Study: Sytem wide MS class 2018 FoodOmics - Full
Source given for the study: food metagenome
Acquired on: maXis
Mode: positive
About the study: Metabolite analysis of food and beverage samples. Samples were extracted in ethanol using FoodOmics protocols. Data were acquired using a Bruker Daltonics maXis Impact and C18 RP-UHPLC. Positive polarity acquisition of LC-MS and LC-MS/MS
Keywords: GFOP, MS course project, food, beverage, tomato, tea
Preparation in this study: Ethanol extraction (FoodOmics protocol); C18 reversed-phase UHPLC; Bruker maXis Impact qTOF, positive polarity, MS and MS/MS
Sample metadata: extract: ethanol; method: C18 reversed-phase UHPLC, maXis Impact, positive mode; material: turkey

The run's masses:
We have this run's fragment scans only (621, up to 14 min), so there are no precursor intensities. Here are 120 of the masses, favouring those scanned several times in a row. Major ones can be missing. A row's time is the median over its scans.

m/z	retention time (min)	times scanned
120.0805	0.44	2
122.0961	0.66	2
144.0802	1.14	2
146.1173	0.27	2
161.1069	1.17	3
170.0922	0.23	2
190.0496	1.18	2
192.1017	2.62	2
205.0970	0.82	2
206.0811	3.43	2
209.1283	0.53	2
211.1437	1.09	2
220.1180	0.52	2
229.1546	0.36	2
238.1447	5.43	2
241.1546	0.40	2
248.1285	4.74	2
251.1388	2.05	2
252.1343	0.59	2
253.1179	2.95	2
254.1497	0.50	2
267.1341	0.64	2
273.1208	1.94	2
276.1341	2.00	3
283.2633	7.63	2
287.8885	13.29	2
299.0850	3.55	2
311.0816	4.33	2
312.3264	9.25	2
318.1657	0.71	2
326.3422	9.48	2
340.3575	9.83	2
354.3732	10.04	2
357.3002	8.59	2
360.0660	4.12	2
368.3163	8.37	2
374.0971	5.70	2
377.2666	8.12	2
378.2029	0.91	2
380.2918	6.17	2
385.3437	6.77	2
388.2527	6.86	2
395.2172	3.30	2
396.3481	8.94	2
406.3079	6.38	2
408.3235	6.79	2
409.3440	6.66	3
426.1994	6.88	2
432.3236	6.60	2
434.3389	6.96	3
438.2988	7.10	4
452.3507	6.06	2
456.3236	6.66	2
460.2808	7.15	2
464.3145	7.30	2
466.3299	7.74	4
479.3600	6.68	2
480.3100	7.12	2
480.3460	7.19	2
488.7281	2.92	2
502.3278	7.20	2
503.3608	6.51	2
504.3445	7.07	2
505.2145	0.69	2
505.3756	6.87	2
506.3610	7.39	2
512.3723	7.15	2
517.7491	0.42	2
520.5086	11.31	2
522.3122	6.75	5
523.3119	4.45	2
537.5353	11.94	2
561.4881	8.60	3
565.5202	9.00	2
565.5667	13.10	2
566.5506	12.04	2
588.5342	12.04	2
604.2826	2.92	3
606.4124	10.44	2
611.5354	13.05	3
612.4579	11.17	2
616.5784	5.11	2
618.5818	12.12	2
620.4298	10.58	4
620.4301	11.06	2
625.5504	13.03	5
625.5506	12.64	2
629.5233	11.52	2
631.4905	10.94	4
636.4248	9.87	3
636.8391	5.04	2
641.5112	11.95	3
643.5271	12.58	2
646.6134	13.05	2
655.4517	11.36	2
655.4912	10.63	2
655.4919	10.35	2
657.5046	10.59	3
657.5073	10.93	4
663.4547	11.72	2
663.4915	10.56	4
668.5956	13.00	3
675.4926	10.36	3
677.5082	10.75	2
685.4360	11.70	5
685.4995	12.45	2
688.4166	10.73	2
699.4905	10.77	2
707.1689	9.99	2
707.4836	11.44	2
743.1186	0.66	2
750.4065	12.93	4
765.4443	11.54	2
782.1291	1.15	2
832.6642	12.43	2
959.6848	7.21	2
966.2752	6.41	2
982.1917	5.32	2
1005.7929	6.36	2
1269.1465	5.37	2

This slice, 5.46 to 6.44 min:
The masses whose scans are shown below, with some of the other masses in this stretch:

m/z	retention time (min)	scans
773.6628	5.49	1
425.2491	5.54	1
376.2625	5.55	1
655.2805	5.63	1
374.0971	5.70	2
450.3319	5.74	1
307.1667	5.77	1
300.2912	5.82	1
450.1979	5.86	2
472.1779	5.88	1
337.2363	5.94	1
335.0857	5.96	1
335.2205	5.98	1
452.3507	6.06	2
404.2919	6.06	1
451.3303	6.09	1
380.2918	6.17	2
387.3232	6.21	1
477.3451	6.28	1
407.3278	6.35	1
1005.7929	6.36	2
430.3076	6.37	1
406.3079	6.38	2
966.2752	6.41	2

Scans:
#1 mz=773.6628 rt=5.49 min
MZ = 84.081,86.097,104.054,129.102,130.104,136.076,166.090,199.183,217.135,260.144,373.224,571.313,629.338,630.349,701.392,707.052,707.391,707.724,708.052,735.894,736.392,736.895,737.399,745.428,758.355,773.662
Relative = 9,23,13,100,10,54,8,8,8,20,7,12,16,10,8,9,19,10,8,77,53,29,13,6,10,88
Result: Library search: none. No confident formula. Low-mass fragments fit 136.076 C8H10NO+, 86.097 C5H12N+, 84.081 C5H10N+.

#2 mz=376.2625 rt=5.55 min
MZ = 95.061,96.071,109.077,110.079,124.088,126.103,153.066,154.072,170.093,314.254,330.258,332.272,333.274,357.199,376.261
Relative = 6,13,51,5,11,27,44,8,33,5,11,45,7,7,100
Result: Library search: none. Candidate ion formulas, none certain: C18H38N3O3S+ 0.09. Neutral losses: CO2 to 332.272. Low-mass fragments fit 109.077 C6H9N2+, 95.061 C5H7N2+.

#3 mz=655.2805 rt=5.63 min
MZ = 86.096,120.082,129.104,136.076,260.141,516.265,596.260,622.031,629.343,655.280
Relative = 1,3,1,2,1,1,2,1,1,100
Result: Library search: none. No confident formula. Low-mass fragments fit 136.076 C8H10NO+, 86.096 C5H12N+.

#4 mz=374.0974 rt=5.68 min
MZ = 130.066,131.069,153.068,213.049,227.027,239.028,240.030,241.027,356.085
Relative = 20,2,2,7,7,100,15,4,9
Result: Ion formula probably C21H16N3O2S+. Confidence 0.66.
Fragment ions: 130.066 = C9H8N+; 213.049 = C12H9N2S+; 227.027 = C12H7N2OS+; 239.028 = C13H7N2OS+; 356.085 = C21H14N3OS+ (H2O lost)

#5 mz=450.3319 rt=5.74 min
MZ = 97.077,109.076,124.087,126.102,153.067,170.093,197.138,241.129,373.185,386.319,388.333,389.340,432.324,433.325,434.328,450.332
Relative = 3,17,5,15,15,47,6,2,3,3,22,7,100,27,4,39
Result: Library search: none. Candidate ion formulas, none certain: C25H44N3O4+ 0.89. Top candidate: [M+H]+ of C25H43N3O4. If C25H44N3O4+: peaks explained: 432.324 C25H42N3O3+, 388.333 C24H42N3O+, 170.093 C7H12N3O2+, 153.067 C7H9N2O2+, 126.102 C6H12N3+, 124.087 C6H10N3+, 109.076 C6H9N2+.

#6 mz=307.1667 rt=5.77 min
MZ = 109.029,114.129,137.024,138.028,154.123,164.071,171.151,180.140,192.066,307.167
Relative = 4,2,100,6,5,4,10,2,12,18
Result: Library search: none. Candidate ion formulas, none certain: C16H23N2O4+ 0.12.

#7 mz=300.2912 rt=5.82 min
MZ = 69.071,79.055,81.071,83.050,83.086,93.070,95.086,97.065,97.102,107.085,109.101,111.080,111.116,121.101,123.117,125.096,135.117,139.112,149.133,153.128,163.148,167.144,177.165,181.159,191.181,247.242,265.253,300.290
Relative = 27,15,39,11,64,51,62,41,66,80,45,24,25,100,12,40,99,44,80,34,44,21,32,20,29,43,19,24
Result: The ion is C18H38NO2+. Confidence 0.97.
Fragment ions: 79.055 = C6H7+; 81.071 = C6H9+; 83.050 = C5H7O+; 83.086 = C6H11+; 93.070 = C7H9+; 95.086 = C7H11+; 97.065 = C6H9O+; 97.102 = C7H13+; 107.085 = C8H11+; 109.101 = C8H13+; 111.080 = C7H11O+; 111.116 = C8H15+; 121.101 = C9H13+; 123.117 = C9H15+; 125.096 = C8H13O+; 135.117 = C10H15+; 139.112 = C9H15O+; 149.133 = C11H17+; 153.128 = C10H17O+; 163.148 = C12H19+; 247.242 = C18H31+ (2 H2O + NH3 lost); 265.253 = C18H33O+ (H2O + NH3 lost); 300.290 = C18H38NO2+ (precursor)

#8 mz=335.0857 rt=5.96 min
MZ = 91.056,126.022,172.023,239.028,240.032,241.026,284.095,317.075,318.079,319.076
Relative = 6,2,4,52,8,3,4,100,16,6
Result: Likely formula C19H14N2O2S ([M+H]+, ion C19H15N2O2S+). Confidence 0.95.
Fragment ions: 239.028 = C13H7N2OS+ (C6H8O lost); 317.075 = C19H13N2OS+ (H2O lost)

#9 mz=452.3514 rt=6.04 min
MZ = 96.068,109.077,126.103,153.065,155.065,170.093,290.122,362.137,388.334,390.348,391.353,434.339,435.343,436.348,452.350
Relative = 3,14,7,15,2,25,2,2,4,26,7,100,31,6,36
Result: Likely formula C25H45N3O4 ([M+H]+, ion C25H46N3O4+). Confidence 0.99.
Chance of each structure for C25H45N3O4 [M+H]+: CCCCCCC(O)CCCCCCCCCCC(=O)NC(Cc1cncn1C)C(=O)O (in silico): 0.15; CCCCCCCCCCCCCCCC(O)CC(=O)NC(Cc1cncn1C)C(=O)O (in silico): 0.09; other: 0.76
Fragment ions: 109.077 = C6H9N2+; 126.103 = C6H12N3+; 153.065 = C7H9N2O2+; 390.348 = C24H44N3O+ (CH2O3 lost); 434.339 = C25H44N3O3+ (H2O lost); 452.350 = C25H46N3O4+ (precursor)

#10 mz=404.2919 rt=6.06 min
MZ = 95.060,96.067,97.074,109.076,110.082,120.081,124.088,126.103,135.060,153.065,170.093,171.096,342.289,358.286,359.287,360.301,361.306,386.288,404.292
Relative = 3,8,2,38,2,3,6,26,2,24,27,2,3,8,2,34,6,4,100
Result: Ion formula probably C23H38N3O3+. Confidence 0.68.
Fragment ions: 95.060 = C5H7N2+; 109.076 = C6H9N2+; 120.081 = C8H10N+; 126.103 = C6H12N3+; 153.065 = C7H9N2O2+; 170.093 = C7H12N3O2+; 342.289 = C22H36N3+ (CH2O3 lost); 358.286 = C22H36N3O+ (CH2O2 lost); 360.301 = C22H38N3O+ (CO2 lost); 404.292 = C23H38N3O3+ (precursor)

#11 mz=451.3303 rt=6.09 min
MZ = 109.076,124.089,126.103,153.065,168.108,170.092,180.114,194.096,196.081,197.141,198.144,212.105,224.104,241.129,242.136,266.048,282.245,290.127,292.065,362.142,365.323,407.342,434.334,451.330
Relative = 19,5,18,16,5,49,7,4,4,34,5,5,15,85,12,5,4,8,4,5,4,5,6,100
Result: Likely formula C24H42N4O4 ([M+H]+, ion C24H43N4O4+). Confidence 0.96. Class: Carboxylic acids and derivatives.
Chance of each structure for C24H42N4O4 [M+H]+: CCCCCCCCCCCCCC(=O)NCCC(=O)NC(Cc1cncn1C)C(=O)O (in silico): 0.22; other: 0.78
Fragment ions: 109.076 = C6H9N2+; 126.103 = C6H12N3+; 153.065 = C7H9N2O2+; 170.092 = C7H12N3O2+; 180.114 = C9H14N3O+; 194.096 = C14H12N+; 224.104 = C10H14N3O3+; 241.129 = C10H17N4O3+; 242.136 = C10H18N4O3+•; 451.330 = C24H43N4O4+ (precursor)

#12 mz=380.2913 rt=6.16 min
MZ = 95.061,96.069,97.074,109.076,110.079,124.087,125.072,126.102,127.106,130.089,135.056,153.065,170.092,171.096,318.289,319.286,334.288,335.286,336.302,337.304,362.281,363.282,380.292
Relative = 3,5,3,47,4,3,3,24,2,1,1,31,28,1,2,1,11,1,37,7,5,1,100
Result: Likely formula C21H37N3O3 ([M+H]+, ion C21H38N3O3+). Confidence 0.99.
Chance of each structure for C21H37N3O3 [M+H]+: CCCCCCCCCCCCCC(=O)NC(Cc1cncn1C)C(=O)O (in silico): 0.22; other: 0.78
Fragment ions: 95.061 = C5H7N2+; 109.076 = C6H9N2+; 124.087 = C6H10N3+; 125.072 = C6H9N2O+; 126.102 = C6H12N3+; 153.065 = C7H9N2O2+; 170.092 = C7H12N3O2+; 318.289 = C20H36N3+ (CH2O3 lost); 336.302 = C20H38N3O+ (CO2 lost); 362.281 = C21H36N3O2+ (H2O lost); 380.292 = C21H38N3O3+ (precursor)

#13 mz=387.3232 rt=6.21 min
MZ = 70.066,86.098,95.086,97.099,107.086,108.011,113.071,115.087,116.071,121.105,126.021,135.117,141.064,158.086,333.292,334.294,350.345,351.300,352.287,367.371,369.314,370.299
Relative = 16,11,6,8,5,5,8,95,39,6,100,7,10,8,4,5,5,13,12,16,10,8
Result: Likely formula C21H42N2O4 ([M+H]+, ion C21H43N2O4+). Confidence 0.80.
Fragment ions: 70.066 = C4H8N+; 95.086 = C7H11+; 107.086 = C8H11+; 113.071 = C5H9N2O+; 115.087 = C5H11N2O+; 116.071 = C5H10NO2+; 135.117 = C10H15+; 334.294 = C18H40NO4+ (C3H3N lost); 351.300 = C21H39N2O2+ (2 H2O lost)

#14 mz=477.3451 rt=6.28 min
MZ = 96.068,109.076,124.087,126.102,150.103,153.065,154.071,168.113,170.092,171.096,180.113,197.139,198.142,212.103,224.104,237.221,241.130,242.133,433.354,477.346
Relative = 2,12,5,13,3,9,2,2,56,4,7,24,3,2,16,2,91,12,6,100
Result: Likely formula C26H44N4O4 ([M+H]+, ion C26H45N4O4+). Confidence 0.94.
Chance of each structure for C26H44N4O4 [M+H]+: CCCCCCC=CCCCCCCCC(=O)NCCC(=O)NC(Cc1cncn1C)C(=O)O (in silico): 0.22; other: 0.78
Fragment ions: 109.076 = C6H9N2+; 124.087 = C6H10N3+; 126.102 = C6H12N3+; 153.065 = C7H9N2O2+; 170.092 = C7H12N3O2+; 180.113 = C9H14N3O+; 197.139 = C9H17N4O+; 241.130 = C10H17N4O3+; 433.354 = C25H45N4O2+ (CO2 lost); 477.346 = C26H45N4O4+ (precursor)

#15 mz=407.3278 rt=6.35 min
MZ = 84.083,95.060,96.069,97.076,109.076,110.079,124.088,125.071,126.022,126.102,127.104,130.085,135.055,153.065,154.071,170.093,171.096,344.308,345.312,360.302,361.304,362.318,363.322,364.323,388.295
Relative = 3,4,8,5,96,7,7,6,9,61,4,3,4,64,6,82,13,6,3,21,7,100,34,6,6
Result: The ion is C24H43N2O3+. A better scan would help confirm this. Confidence 0.91.
Fragment ions: 97.076 = C5H9N2+; 109.076 = C6H9N2+; 125.071 = C6H9N2O+; 135.055 = C7H7N2O+; 153.065 = C7H9N2O2+

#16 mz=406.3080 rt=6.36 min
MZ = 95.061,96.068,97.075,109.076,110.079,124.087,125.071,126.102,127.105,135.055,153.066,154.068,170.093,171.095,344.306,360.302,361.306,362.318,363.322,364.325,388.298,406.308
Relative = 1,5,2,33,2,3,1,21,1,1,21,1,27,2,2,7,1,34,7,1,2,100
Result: Likely formula C23H39N3O3 ([M+H]+, ion C23H40N3O3+). Confidence 0.97.
Fragment ions: 97.075 = C5H9N2+; 109.076 = C6H9N2+; 124.087 = C6H10N3+; 125.071 = C6H9N2O+; 126.102 = C6H12N3+; 153.066 = C7H9N2O2+; 170.093 = C7H12N3O2+; 344.306 = C22H38N3+ (CH2O3 lost); 360.302 = C22H38N3O+ (CH2O2 lost); 362.318 = C22H40N3O+ (CO2 lost); 388.298 = C23H38N3O2+ (H2O lost); 406.308 = C23H40N3O3+ (precursor)

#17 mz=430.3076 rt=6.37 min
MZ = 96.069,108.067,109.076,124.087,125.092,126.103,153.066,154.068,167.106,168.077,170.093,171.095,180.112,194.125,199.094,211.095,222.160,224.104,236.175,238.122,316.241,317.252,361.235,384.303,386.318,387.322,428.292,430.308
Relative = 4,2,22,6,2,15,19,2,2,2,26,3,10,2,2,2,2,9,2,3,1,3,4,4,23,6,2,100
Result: Likely formula C25H39N3O3 ([M+H]+, ion C25H40N3O3+). Confidence 0.94. Class: Carboxylic acids and derivatives.
Fragment ions: 109.076 = C6H9N2+; 124.087 = C6H10N3+; 126.103 = C6H12N3+; 153.066 = C7H9N2O2+; 167.106 = C10H15O2+; 168.077 = C7H10N3O2+; 170.093 = C7H12N3O2+; 180.112 = C9H14N3O+; 222.160 = C12H20N3O+; 224.104 = C10H14N3O3+; 236.175 = C13H22N3O+; 361.235 = C20H31N3O3+•; 386.318 = C24H40N3O+ (CO2 lost); 430.308 = C25H40N3O3+ (precursor)

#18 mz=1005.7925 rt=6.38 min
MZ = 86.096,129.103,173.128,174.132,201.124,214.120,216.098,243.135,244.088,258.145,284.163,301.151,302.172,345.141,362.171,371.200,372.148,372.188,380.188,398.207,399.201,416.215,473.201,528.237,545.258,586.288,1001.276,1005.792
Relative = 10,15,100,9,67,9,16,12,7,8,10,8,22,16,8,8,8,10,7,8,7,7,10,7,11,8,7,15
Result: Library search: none. No confident formula. Low-mass fragments fit 129.103 C6H13N2O+, 86.096 C5H12N+.

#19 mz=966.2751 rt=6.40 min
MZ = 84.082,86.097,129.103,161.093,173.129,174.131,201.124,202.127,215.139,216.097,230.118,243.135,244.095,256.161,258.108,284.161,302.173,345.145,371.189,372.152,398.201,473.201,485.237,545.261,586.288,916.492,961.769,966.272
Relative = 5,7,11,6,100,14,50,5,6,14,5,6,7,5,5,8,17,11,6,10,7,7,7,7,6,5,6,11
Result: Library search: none. No confident formula. Low-mass fragments fit 86.097 C5H12N+, 84.082 C5H10N+.

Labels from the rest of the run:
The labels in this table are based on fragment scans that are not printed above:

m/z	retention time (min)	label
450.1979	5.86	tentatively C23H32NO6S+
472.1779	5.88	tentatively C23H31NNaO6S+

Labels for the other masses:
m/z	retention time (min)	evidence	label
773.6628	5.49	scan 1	unassigned
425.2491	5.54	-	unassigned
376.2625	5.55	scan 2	unassigned
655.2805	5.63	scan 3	unassigned
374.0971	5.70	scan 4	tentatively C21H16N3O2S+
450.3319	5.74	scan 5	unassigned
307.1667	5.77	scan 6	unassigned
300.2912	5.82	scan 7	C18H38NO2+
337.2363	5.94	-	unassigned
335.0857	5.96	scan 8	probably C19H14N2O2S [M+H]+
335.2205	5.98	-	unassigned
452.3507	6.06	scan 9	probably C25H45N3O4 [M+H]+
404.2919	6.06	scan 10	tentatively C23H38N3O3+
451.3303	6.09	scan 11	probably C24H42N4O4 [M+H]+
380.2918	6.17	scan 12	probably C21H37N3O3 [M+H]+
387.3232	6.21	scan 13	probably C21H42N2O4 [M+H]+
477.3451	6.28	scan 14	probably C26H44N4O4 [M+H]+
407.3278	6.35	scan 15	probably C24H43N2O3+
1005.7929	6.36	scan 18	unassigned
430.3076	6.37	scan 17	probably C25H39N3O3 [M+H]+
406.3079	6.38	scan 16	probably C23H39N3O3 [M+H]+
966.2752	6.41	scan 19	unassigned